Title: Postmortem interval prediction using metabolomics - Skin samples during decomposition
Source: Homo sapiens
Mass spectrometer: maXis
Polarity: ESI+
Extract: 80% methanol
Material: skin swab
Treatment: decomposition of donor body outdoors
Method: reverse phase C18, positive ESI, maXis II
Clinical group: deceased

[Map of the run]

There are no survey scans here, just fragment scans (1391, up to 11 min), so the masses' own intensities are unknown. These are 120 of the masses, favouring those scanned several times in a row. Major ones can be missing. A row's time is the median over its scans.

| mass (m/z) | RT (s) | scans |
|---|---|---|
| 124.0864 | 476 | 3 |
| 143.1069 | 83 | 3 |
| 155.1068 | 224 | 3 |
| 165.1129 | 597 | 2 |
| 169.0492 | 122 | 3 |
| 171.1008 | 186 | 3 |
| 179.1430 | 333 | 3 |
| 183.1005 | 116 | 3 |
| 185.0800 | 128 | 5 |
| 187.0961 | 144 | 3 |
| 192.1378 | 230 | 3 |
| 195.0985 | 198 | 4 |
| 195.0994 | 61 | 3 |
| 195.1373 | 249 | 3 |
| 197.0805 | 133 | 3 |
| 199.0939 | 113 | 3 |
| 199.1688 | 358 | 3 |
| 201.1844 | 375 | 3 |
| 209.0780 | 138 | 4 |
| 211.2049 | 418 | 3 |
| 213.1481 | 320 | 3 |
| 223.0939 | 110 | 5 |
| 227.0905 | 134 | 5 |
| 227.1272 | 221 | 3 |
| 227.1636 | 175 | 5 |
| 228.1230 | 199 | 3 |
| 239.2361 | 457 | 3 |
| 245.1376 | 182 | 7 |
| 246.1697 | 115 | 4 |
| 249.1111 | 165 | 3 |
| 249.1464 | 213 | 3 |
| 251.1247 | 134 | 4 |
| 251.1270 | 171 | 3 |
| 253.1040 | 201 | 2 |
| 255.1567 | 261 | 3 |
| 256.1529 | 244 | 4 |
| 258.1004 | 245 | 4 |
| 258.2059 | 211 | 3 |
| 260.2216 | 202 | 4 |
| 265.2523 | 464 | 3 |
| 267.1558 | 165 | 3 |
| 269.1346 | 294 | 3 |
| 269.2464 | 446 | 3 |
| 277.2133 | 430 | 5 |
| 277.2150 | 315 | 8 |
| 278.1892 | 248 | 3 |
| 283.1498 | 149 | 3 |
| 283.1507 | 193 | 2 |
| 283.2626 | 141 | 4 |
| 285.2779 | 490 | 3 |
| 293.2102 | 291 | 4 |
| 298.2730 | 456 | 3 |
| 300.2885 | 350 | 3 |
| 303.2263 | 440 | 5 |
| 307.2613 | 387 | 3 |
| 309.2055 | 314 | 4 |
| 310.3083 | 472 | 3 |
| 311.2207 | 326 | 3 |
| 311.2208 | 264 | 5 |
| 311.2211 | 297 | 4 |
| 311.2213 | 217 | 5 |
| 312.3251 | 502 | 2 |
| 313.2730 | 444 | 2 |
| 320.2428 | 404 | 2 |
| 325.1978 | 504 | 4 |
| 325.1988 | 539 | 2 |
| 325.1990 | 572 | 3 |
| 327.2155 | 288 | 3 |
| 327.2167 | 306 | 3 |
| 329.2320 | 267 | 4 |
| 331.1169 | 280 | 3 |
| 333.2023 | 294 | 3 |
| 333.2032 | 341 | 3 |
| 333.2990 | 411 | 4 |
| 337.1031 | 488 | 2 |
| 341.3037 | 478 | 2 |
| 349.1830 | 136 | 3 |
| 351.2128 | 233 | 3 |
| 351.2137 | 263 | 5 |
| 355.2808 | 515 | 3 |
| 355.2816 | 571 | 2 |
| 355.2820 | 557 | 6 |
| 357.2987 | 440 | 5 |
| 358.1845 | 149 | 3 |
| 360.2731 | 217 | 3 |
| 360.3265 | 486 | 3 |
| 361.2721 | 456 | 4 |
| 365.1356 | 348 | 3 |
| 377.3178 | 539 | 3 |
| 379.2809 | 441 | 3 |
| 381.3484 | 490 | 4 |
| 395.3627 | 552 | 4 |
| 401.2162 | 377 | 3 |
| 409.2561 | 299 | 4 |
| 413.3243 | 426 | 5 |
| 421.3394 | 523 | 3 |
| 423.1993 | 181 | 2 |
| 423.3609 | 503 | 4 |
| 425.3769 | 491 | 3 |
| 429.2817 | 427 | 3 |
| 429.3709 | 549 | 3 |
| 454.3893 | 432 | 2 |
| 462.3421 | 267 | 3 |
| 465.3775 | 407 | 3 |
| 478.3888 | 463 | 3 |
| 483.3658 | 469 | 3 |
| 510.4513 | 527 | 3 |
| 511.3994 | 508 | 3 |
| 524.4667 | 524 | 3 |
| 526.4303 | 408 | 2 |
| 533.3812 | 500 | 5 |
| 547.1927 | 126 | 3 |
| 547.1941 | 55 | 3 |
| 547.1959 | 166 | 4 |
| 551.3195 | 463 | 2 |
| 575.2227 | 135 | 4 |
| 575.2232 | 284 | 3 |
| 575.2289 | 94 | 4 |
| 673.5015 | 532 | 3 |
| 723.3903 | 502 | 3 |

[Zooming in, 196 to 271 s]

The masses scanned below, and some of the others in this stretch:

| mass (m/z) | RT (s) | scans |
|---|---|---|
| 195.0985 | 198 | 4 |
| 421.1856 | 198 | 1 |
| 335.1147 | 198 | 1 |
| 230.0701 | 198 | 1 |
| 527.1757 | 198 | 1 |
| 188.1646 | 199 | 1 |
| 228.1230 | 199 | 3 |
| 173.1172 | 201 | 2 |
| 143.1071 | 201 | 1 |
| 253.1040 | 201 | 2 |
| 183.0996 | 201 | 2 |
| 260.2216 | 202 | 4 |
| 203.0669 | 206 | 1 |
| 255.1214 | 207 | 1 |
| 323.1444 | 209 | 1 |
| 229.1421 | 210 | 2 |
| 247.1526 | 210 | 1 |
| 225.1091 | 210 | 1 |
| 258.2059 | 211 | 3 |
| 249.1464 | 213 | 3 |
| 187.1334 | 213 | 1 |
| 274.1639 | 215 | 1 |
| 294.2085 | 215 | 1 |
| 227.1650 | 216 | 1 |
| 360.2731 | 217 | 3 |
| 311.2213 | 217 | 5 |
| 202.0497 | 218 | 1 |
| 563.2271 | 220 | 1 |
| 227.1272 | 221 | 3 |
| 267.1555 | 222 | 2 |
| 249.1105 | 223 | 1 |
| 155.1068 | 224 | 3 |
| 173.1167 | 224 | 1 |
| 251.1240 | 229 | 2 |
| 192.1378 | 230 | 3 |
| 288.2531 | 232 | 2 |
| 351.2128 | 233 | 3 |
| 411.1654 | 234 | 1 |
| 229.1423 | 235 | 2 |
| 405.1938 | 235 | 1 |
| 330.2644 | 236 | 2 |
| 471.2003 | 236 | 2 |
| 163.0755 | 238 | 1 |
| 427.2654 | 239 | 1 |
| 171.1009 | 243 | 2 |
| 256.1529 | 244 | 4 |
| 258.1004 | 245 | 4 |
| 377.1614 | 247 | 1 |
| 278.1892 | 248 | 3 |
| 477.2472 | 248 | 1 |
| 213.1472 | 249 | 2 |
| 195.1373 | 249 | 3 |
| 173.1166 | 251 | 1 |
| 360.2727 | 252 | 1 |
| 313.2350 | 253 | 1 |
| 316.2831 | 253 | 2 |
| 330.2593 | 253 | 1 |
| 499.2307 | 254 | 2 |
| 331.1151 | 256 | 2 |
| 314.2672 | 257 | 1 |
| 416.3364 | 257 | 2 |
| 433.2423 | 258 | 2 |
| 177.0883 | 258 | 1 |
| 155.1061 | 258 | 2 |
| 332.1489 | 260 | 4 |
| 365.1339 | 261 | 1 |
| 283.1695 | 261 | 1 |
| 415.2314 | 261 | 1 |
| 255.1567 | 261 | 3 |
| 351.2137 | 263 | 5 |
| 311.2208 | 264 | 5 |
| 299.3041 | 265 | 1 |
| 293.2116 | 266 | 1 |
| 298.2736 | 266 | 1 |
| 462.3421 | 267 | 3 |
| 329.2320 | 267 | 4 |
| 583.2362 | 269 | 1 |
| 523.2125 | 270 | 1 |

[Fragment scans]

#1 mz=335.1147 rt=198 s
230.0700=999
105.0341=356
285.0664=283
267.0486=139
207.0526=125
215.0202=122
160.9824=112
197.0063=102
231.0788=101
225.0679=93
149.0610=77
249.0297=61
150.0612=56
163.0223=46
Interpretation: Reads as metal adduct ion.

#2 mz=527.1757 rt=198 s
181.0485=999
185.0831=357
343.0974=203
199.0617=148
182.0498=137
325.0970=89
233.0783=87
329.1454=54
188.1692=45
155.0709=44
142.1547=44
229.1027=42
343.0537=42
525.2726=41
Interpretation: Likely formula C24H30O13 ([M+H]+, ion C24H31O13+).
Structure candidates for C24H30O13 [M+H]+, most likely first: COc1cc(C(=O)OCC2OC(Oc3cc(OC)c(OC)c(OC)c3)C(O)C(O)C2O)cc(OC)c1O, p=0.29 | something else, p=0.71
Annotated peaks: 155.0709 C8H11O3+ | 181.0485 C9H9O4+ | 199.0617 C9H11O5+ | 229.1027 C18H13+ | 329.1454 C12H25O10+ | 343.0537 C10H15O13+

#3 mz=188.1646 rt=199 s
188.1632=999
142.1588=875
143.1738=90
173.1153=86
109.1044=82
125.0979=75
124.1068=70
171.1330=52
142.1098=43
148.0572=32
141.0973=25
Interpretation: Likely formula C10H21NO2 ([M+H]+, ion C10H22NO2+). Likely class: Carboxylic acids and derivatives.
Annotated peaks: 125.0979 C8H13O+ | 142.1588 C9H20N+ | 188.1632 precursor

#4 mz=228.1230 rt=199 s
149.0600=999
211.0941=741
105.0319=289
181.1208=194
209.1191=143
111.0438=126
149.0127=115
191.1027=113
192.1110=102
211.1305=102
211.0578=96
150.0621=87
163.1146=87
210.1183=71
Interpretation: Composition C11H18NO4+; not identified further. This scan alone may not settle the call.

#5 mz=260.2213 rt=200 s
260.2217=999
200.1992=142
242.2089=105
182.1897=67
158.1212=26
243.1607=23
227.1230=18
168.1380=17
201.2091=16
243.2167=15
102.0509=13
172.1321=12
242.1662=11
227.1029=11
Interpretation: Likely formula C14H29NO3 ([M+H]+, ion C14H30NO3+).
Annotated peaks: 172.1321 C9H18NO2+ | 182.1897 C12H24N+ | 200.1992 C12H26NO+ | 242.2089 C14H28NO2+ | 260.2217 precursor

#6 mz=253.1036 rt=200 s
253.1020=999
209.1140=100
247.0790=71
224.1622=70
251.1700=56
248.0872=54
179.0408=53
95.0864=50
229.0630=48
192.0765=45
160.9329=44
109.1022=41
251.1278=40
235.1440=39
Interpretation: Tentative composition C11H18NaO5+. This ion alone may not settle the call.

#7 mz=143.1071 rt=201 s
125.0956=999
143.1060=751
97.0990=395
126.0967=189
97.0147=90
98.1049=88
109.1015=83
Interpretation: Likely formula C8H14O2 ([M+H]+, ion C8H15O2+). This scan alone may not settle the call.
Structure candidates for C8H14O2 [M+H]+, most likely first: gamma-Octanolactone, CCCCC1CCC(=O)O1, p=0.19 | CCCC1CCCC(=O)O1, p=0.13 | something else, p=0.68
Annotated peaks: 125.0956 C8H13O+ | 143.1060 precursor

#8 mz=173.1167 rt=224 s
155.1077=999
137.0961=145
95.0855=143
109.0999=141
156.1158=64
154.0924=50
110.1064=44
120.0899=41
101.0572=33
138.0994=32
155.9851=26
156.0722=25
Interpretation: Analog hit: delta-Decalactone | CCCCCC1CCCC(=O)O1 | [M+H]+ | delta +1.9793 | +O -CH2. (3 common, 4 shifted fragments) Formula C9H16O3, [M+H]+. The scaffold is a hypothesis.
Annotated peaks: 95.0855 C7H11+ | 109.0999 C8H13+ | 137.0961 C9H13O+ | 155.1077 C9H15O2+

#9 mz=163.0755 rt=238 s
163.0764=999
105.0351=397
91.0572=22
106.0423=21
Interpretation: Composition C10H11O2+; not identified further. Possibly formed in the source.
Annotated peaks: 105.0351 C7H5O+ | 163.0764 precursor

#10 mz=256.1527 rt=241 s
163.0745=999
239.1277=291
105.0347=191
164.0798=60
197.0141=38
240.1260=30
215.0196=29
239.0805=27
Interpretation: Likely formula C13H18O4 ([M+NH4]+, ion C13H22NO4+). Likely class: Benzene and substituted derivatives.
Structure candidates for C13H18O4 [M+NH4]+, most likely first: 1-(2-hydroxypropoxy)propan-2-yl benzoate, CC(O)COCC(C)OC(=O)c1ccccc1, p=0.28 | 1-(1-hydroxypropan-2-yloxy)propan-2-yl benzoate, CC(CO)OCC(C)OC(=O)c1ccccc1, p=0.09 | 2-(2-hydroxypropoxy)propyl benzoate, CC(O)COC(C)COC(=O)c1ccccc1, p=0.07 | 2-(1-hydroxypropan-2-yloxy)propyl benzoate, CC(CO)OC(C)COC(=O)c1ccccc1, p=0.03 | something else, p=0.53
Annotated peaks: 105.0347 C7H5O+ | 163.0745 C10H11O2+ | 239.1277 C13H19O4+

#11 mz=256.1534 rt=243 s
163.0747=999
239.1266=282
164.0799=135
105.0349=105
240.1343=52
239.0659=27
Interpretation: Likely formula C13H18O4 ([M+NH4]+, ion C13H22NO4+). Likely class: Benzene and substituted derivatives.
Annotated peaks: 105.0349 C7H5O+ | 163.0747 C10H11O2+ | 239.1266 C13H19O4+

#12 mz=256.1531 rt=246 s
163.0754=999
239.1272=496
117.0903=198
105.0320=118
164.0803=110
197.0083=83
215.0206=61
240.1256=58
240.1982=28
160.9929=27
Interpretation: Likely formula C13H18O4 ([M+NH4]+, ion C13H22NO4+). Likely class: Benzene and substituted derivatives.
Annotated peaks: 105.0320 C7H5O+ | 117.0903 C6H13O2+ | 163.0754 C10H11O2+ | 239.1272 C13H19O4+ | 240.1256 C12H18NO4+

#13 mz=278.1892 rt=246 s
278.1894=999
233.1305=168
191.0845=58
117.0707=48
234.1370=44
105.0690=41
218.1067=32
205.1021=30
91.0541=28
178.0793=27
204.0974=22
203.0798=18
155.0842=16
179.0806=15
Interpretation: Composition C20H24N+; not identified further. Likely class: Dibenzocycloheptenes.
Annotated peaks: 91.0541 C7H7+ | 105.0690 C8H9+ | 117.0707 C9H9+ | 155.0842 C12H11+ | 191.0845 C15H11+ | 205.1021 C16H13+ | 233.1305 C18H17+ | 278.1894 precursor

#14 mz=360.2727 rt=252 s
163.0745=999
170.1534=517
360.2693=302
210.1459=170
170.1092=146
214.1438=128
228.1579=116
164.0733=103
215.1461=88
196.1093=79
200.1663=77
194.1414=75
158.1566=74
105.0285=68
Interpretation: Tentative composition C19H38NO5+. This scan alone may not settle the call.
Annotated peaks: 163.0745 C10H11O2+ | 170.1534 C10H20NO+ | 200.1663 C11H22NO2+ | 214.1438 C11H20NO3+ | 228.1579 C12H22NO3+

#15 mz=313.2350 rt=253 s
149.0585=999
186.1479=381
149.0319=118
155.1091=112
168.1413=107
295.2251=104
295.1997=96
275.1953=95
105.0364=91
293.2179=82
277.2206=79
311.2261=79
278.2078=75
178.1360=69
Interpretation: Tentative composition C18H33O4+. This scan alone may not settle the call.
Annotated peaks: 149.0585 C9H9O2+ | 295.2251 C18H31O3+

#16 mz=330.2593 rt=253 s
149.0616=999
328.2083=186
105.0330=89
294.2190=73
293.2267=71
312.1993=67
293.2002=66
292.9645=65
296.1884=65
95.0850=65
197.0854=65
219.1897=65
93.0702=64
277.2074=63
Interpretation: Tentative composition C18H36NO4+. This scan alone may not settle the call. Some main peaks are unassigned, so the spectrum may be mixed.

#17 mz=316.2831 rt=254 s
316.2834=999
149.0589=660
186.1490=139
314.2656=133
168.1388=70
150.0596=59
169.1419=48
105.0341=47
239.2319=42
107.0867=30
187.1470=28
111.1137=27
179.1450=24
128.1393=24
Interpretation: Tentative composition C18H38NO3+. This scan alone may not settle the call.

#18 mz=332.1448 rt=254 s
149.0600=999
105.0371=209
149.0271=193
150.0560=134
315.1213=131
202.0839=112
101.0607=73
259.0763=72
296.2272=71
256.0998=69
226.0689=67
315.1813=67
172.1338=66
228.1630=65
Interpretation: Tentative composition C18H22NO5+. This scan alone may not settle the call.
Annotated peaks: 101.0607 C5H9O2+ | 149.0600 C9H9O2+ | 150.0560 C8H8NO2+ | 226.0689 C10H12NO5+ | 256.0998 C15H14NO3+ | 315.1213 C18H19O5+

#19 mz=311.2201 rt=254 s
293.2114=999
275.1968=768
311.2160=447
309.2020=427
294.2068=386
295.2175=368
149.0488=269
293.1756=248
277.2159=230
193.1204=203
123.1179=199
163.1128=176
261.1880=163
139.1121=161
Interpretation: Tentative composition C18H31O4+.

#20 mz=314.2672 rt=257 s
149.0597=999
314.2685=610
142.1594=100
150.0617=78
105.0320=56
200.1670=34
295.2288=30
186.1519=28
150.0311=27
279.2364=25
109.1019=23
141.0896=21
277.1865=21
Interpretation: Likely formula C18H35NO3 ([M+H]+, ion C18H36NO3+).

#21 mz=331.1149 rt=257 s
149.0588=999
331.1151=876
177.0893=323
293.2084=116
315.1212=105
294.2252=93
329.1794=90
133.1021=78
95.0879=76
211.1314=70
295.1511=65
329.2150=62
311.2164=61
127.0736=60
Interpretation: Likely formula C18H18O6 ([M+H]+, ion C18H19O6+). This scan alone may not settle the call.
Annotated peaks: 133.1021 C10H13+ | 149.0588 C9H9O2+ | 177.0893 C11H13O2+ | 331.1151 precursor

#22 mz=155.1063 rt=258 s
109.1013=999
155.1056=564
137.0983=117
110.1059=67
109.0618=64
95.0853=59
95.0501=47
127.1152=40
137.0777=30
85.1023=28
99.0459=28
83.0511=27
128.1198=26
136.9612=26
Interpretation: Likely formula C9H14O2 ([M+H]+, ion C9H15O2+). This scan alone may not settle the call.
Structure candidates for C9H14O2 [M+H]+, most likely first: 4-methyl-2-propan-2-yl-2,3-dihydropyran-6-one, CC1=CC(=O)OC(C(C)C)C1, p=0.34 | 2-nonen-4-olide, CCCCCC1C=CC(=O)O1, p=0.14 | 2-butan-2-yl-2,3-dihydropyran-6-one, CCC(C)C1CC=CC(=O)O1, p=0.03 | 2-butyl-3-methyl-2H-furan-5-one, CCCCC1OC(=O)C=C1C, p=0.03 | 2-(3-methylcyclohexen-1-yl)acetic acid, CC1C=C(CC(=O)O)CCC1, p=0.03 | something else, p=0.43
Annotated peaks: 95.0501 C6H7O+ | 95.0853 C7H11+ | 109.1013 C8H13+ | 155.1056 precursor

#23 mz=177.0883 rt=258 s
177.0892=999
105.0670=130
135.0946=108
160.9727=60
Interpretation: Comes out with scan 22, and the two masses fit one molecule, C9H14O2, as [M+H]+ there and [M+Na]+ here. So this ion is probably C9H14NaO2+.

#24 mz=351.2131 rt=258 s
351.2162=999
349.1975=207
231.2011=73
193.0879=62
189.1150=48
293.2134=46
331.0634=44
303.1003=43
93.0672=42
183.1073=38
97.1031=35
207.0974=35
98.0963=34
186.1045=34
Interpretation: Tentative composition C20H31O5+. This scan alone may not settle the call.

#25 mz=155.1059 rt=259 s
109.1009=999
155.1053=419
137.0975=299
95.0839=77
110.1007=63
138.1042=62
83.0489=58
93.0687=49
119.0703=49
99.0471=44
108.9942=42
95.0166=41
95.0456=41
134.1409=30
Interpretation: Likely formula C9H14O2 ([M+H]+, ion C9H15O2+).
Structure candidates for C9H14O2 [M+H]+, most likely first: 2-nonen-4-olide, CCCCCC1C=CC(=O)O1, p=0.43 | 2-butan-2-yl-2,3-dihydropyran-6-one, CCC(C)C1CC=CC(=O)O1, p=0.05 | 2-butyl-3-methyl-2H-furan-5-one, CCCCC1OC(=O)C=C1C, p=0.03 | something else, p=0.49
Annotated peaks: 83.0489 C5H7O+ | 93.0687 C7H9+ | 95.0839 C7H11+ | 109.1009 C8H13+ | 137.0975 C9H13O+ | 155.1053 precursor

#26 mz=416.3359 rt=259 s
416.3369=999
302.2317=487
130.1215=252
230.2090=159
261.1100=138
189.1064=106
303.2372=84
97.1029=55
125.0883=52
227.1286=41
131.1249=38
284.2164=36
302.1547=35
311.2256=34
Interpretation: Tentative composition C23H46NO5+. This scan alone may not settle the call.
Annotated peaks: 97.1029 C7H13+ | 130.1215 C7H16NO+ | 227.1286 C12H19O4+ | 230.2090 C13H28NO2+ | 302.2317 C16H32NO4+ | 416.3369 precursor

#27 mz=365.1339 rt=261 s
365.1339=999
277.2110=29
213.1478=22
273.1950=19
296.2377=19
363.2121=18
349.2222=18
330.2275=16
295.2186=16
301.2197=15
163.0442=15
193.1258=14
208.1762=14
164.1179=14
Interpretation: Tentative composition C20H22NaO5+. This ion alone may not settle the call.

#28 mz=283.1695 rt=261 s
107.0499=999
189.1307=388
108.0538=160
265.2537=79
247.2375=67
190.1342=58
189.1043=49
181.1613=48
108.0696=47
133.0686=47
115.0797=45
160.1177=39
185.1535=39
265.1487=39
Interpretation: Tentative composition C19H23O2+.
Annotated peaks: 107.0499 C7H7O+

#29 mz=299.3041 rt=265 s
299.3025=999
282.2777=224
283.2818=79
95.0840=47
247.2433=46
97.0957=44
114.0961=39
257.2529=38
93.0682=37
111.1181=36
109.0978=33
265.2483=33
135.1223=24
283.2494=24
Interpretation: [M+H]+ of C18H38N2O; a weak lead is N-(4-aminobutyl)tetradecanamide, CCCCCCCCCCCCCC(=O)NCCCCN or something close to it.

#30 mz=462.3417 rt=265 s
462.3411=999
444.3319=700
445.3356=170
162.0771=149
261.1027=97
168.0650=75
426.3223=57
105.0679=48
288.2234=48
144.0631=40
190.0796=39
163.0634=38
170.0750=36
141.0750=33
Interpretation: Tentative composition C24H48NO7+.
Annotated peaks: 162.0771 C6H12NO4+ | 168.0650 C8H10NO3+ | 426.3223 C24H44NO5+ | 444.3319 C24H46NO6+ | 462.3411 precursor

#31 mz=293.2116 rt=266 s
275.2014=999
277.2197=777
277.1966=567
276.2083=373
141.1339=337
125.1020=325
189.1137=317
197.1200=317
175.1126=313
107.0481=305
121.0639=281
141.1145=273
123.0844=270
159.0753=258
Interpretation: Precursor loses H2O to 275.2014.

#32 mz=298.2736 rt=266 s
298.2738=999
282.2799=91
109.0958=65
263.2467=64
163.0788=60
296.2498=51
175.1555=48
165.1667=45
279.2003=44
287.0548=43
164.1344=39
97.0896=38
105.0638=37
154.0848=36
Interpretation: Tentative composition C18H36NO2+.

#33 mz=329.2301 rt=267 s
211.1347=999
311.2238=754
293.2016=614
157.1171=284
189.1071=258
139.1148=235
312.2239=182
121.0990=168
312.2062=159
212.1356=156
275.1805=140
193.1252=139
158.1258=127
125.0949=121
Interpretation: Tentative composition C18H33O5+. This scan alone may not settle the call. Some main peaks are unassigned, so the spectrum may be mixed.

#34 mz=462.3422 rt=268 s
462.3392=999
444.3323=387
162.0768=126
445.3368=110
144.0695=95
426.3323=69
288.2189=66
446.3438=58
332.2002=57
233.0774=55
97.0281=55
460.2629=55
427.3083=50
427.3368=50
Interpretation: Composition C24H48NO7+; not identified further.
Annotated peaks: 97.0281 C5H5O2+ | 162.0768 C6H12NO4+ | 288.2189 C15H30NO4+ | 427.3083 C24H43O6+ | 444.3323 C24H46NO6+ | 462.3392 precursor

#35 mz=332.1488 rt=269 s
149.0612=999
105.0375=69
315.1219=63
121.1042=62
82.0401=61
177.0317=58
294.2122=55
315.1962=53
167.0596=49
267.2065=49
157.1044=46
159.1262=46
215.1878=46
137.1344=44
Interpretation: Composition C18H22NO5+; not identified further.
Annotated peaks: 149.0612 C9H9O2+ | 315.1219 C18H19O5+

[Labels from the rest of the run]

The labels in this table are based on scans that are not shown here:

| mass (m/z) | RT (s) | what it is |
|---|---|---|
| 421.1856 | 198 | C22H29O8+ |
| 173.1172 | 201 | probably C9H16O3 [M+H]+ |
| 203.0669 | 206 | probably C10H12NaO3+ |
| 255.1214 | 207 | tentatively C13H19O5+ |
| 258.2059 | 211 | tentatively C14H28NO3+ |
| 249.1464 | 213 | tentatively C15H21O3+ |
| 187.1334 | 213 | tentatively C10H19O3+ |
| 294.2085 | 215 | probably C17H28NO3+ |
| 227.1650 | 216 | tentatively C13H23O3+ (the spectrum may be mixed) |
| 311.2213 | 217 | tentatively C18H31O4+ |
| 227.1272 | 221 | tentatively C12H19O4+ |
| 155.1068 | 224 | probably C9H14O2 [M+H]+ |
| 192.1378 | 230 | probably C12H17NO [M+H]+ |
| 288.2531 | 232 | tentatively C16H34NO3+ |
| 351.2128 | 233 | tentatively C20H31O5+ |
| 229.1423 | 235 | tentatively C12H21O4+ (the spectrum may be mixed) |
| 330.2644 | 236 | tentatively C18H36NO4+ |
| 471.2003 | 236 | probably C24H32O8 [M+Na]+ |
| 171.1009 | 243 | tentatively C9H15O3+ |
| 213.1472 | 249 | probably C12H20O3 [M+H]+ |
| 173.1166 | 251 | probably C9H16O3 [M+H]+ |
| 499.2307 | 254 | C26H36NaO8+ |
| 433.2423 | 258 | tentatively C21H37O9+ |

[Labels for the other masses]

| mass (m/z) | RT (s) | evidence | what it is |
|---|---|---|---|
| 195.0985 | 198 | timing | probably [M+Na]+ of the molecule that gives 173.1172 (C9H16O3) |
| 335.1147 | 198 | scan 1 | probably a metal adduct ion |
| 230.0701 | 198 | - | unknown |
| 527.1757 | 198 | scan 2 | probably C24H30O13 [M+H]+ |
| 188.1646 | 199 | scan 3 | probably C10H21NO2 [M+H]+ |
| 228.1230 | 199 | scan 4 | probably C11H18NO4+ |
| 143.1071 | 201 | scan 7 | probably C8H14O2 [M+H]+ |
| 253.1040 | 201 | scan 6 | tentatively C11H18NaO5+ |
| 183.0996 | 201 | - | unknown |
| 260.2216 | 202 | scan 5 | probably C14H29NO3 [M+H]+ |
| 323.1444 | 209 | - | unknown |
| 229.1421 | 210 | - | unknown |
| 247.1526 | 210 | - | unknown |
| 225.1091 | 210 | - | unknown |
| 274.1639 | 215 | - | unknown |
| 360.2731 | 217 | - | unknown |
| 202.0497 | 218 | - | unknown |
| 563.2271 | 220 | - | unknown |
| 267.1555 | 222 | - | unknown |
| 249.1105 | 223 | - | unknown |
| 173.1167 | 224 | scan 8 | probably C9H16O3 [M+H]+ |
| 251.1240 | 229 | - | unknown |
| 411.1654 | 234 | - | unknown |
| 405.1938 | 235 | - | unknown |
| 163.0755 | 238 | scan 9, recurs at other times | C10H11O2+ (perhaps background, or a peak's tail) |
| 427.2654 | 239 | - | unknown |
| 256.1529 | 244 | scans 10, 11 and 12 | probably C13H18O4 [M+NH4]+ |
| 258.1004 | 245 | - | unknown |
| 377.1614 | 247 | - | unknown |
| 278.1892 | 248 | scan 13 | C20H24N+ |
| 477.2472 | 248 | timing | probably [2M+H]+ of the molecule that gives 256.1529 (C13H18O4) |
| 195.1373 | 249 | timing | probably [M+H-H2O]+ of the molecule that gives 213.1472 (C12H20O3) |
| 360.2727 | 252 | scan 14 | tentatively C19H38NO5+ |
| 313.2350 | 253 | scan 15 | tentatively C18H33O4+ |
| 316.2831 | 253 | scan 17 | tentatively C18H38NO3+ |
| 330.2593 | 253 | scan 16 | tentatively C18H36NO4+ (the spectrum may be mixed) |
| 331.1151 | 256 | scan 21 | probably C18H18O6 [M+H]+ |
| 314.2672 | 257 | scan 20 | probably C18H35NO3 [M+H]+ |
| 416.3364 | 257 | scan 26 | tentatively C23H46NO5+ |
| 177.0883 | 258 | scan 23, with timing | probably [M+Na]+ of the molecule that gives 155.1061 (C9H14O2) |
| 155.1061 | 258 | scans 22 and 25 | probably C9H14O2 [M+H]+ |
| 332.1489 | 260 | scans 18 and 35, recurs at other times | tentatively C18H22NO5+ (perhaps background, or a peak's tail) |
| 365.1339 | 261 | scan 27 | tentatively C20H22NaO5+ |
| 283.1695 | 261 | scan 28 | tentatively C19H23O2+ |
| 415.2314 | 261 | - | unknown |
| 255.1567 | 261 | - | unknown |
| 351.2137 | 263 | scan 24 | tentatively C20H31O5+ |
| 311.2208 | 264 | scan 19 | tentatively C18H31O4+ |
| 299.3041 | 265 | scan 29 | tentatively N-(4-aminobutyl)tetradecanamide or an isomer, C18H38N2O [M+H]+ |
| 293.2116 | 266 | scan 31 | unknown |
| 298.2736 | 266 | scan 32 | tentatively C18H36NO2+ |
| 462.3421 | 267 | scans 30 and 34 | tentatively C24H48NO7+ |
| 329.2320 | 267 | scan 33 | tentatively C18H33O5+ (the spectrum may be mixed) |
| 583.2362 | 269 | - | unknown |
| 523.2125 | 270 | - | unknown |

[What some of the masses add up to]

- At 201 s, 2 masses probably come from one molecule, C9H16O3: 173.1172 [M+H]+ and 195.0985 [M+Na]+.
- At 244 s, 2 masses probably come from one molecule, C13H18O4: 256.1529 [M+NH4]+ and 477.2472 [2M+H]+.
- At 249 s, 2 masses probably come from one molecule, C12H20O3: 213.1472 [M+H]+ and 195.1373 [M+H-H2O]+.
- At 258 s, 2 masses probably come from one molecule, C9H14O2: 155.1061 [M+H]+ and 177.0883 [M+Na]+.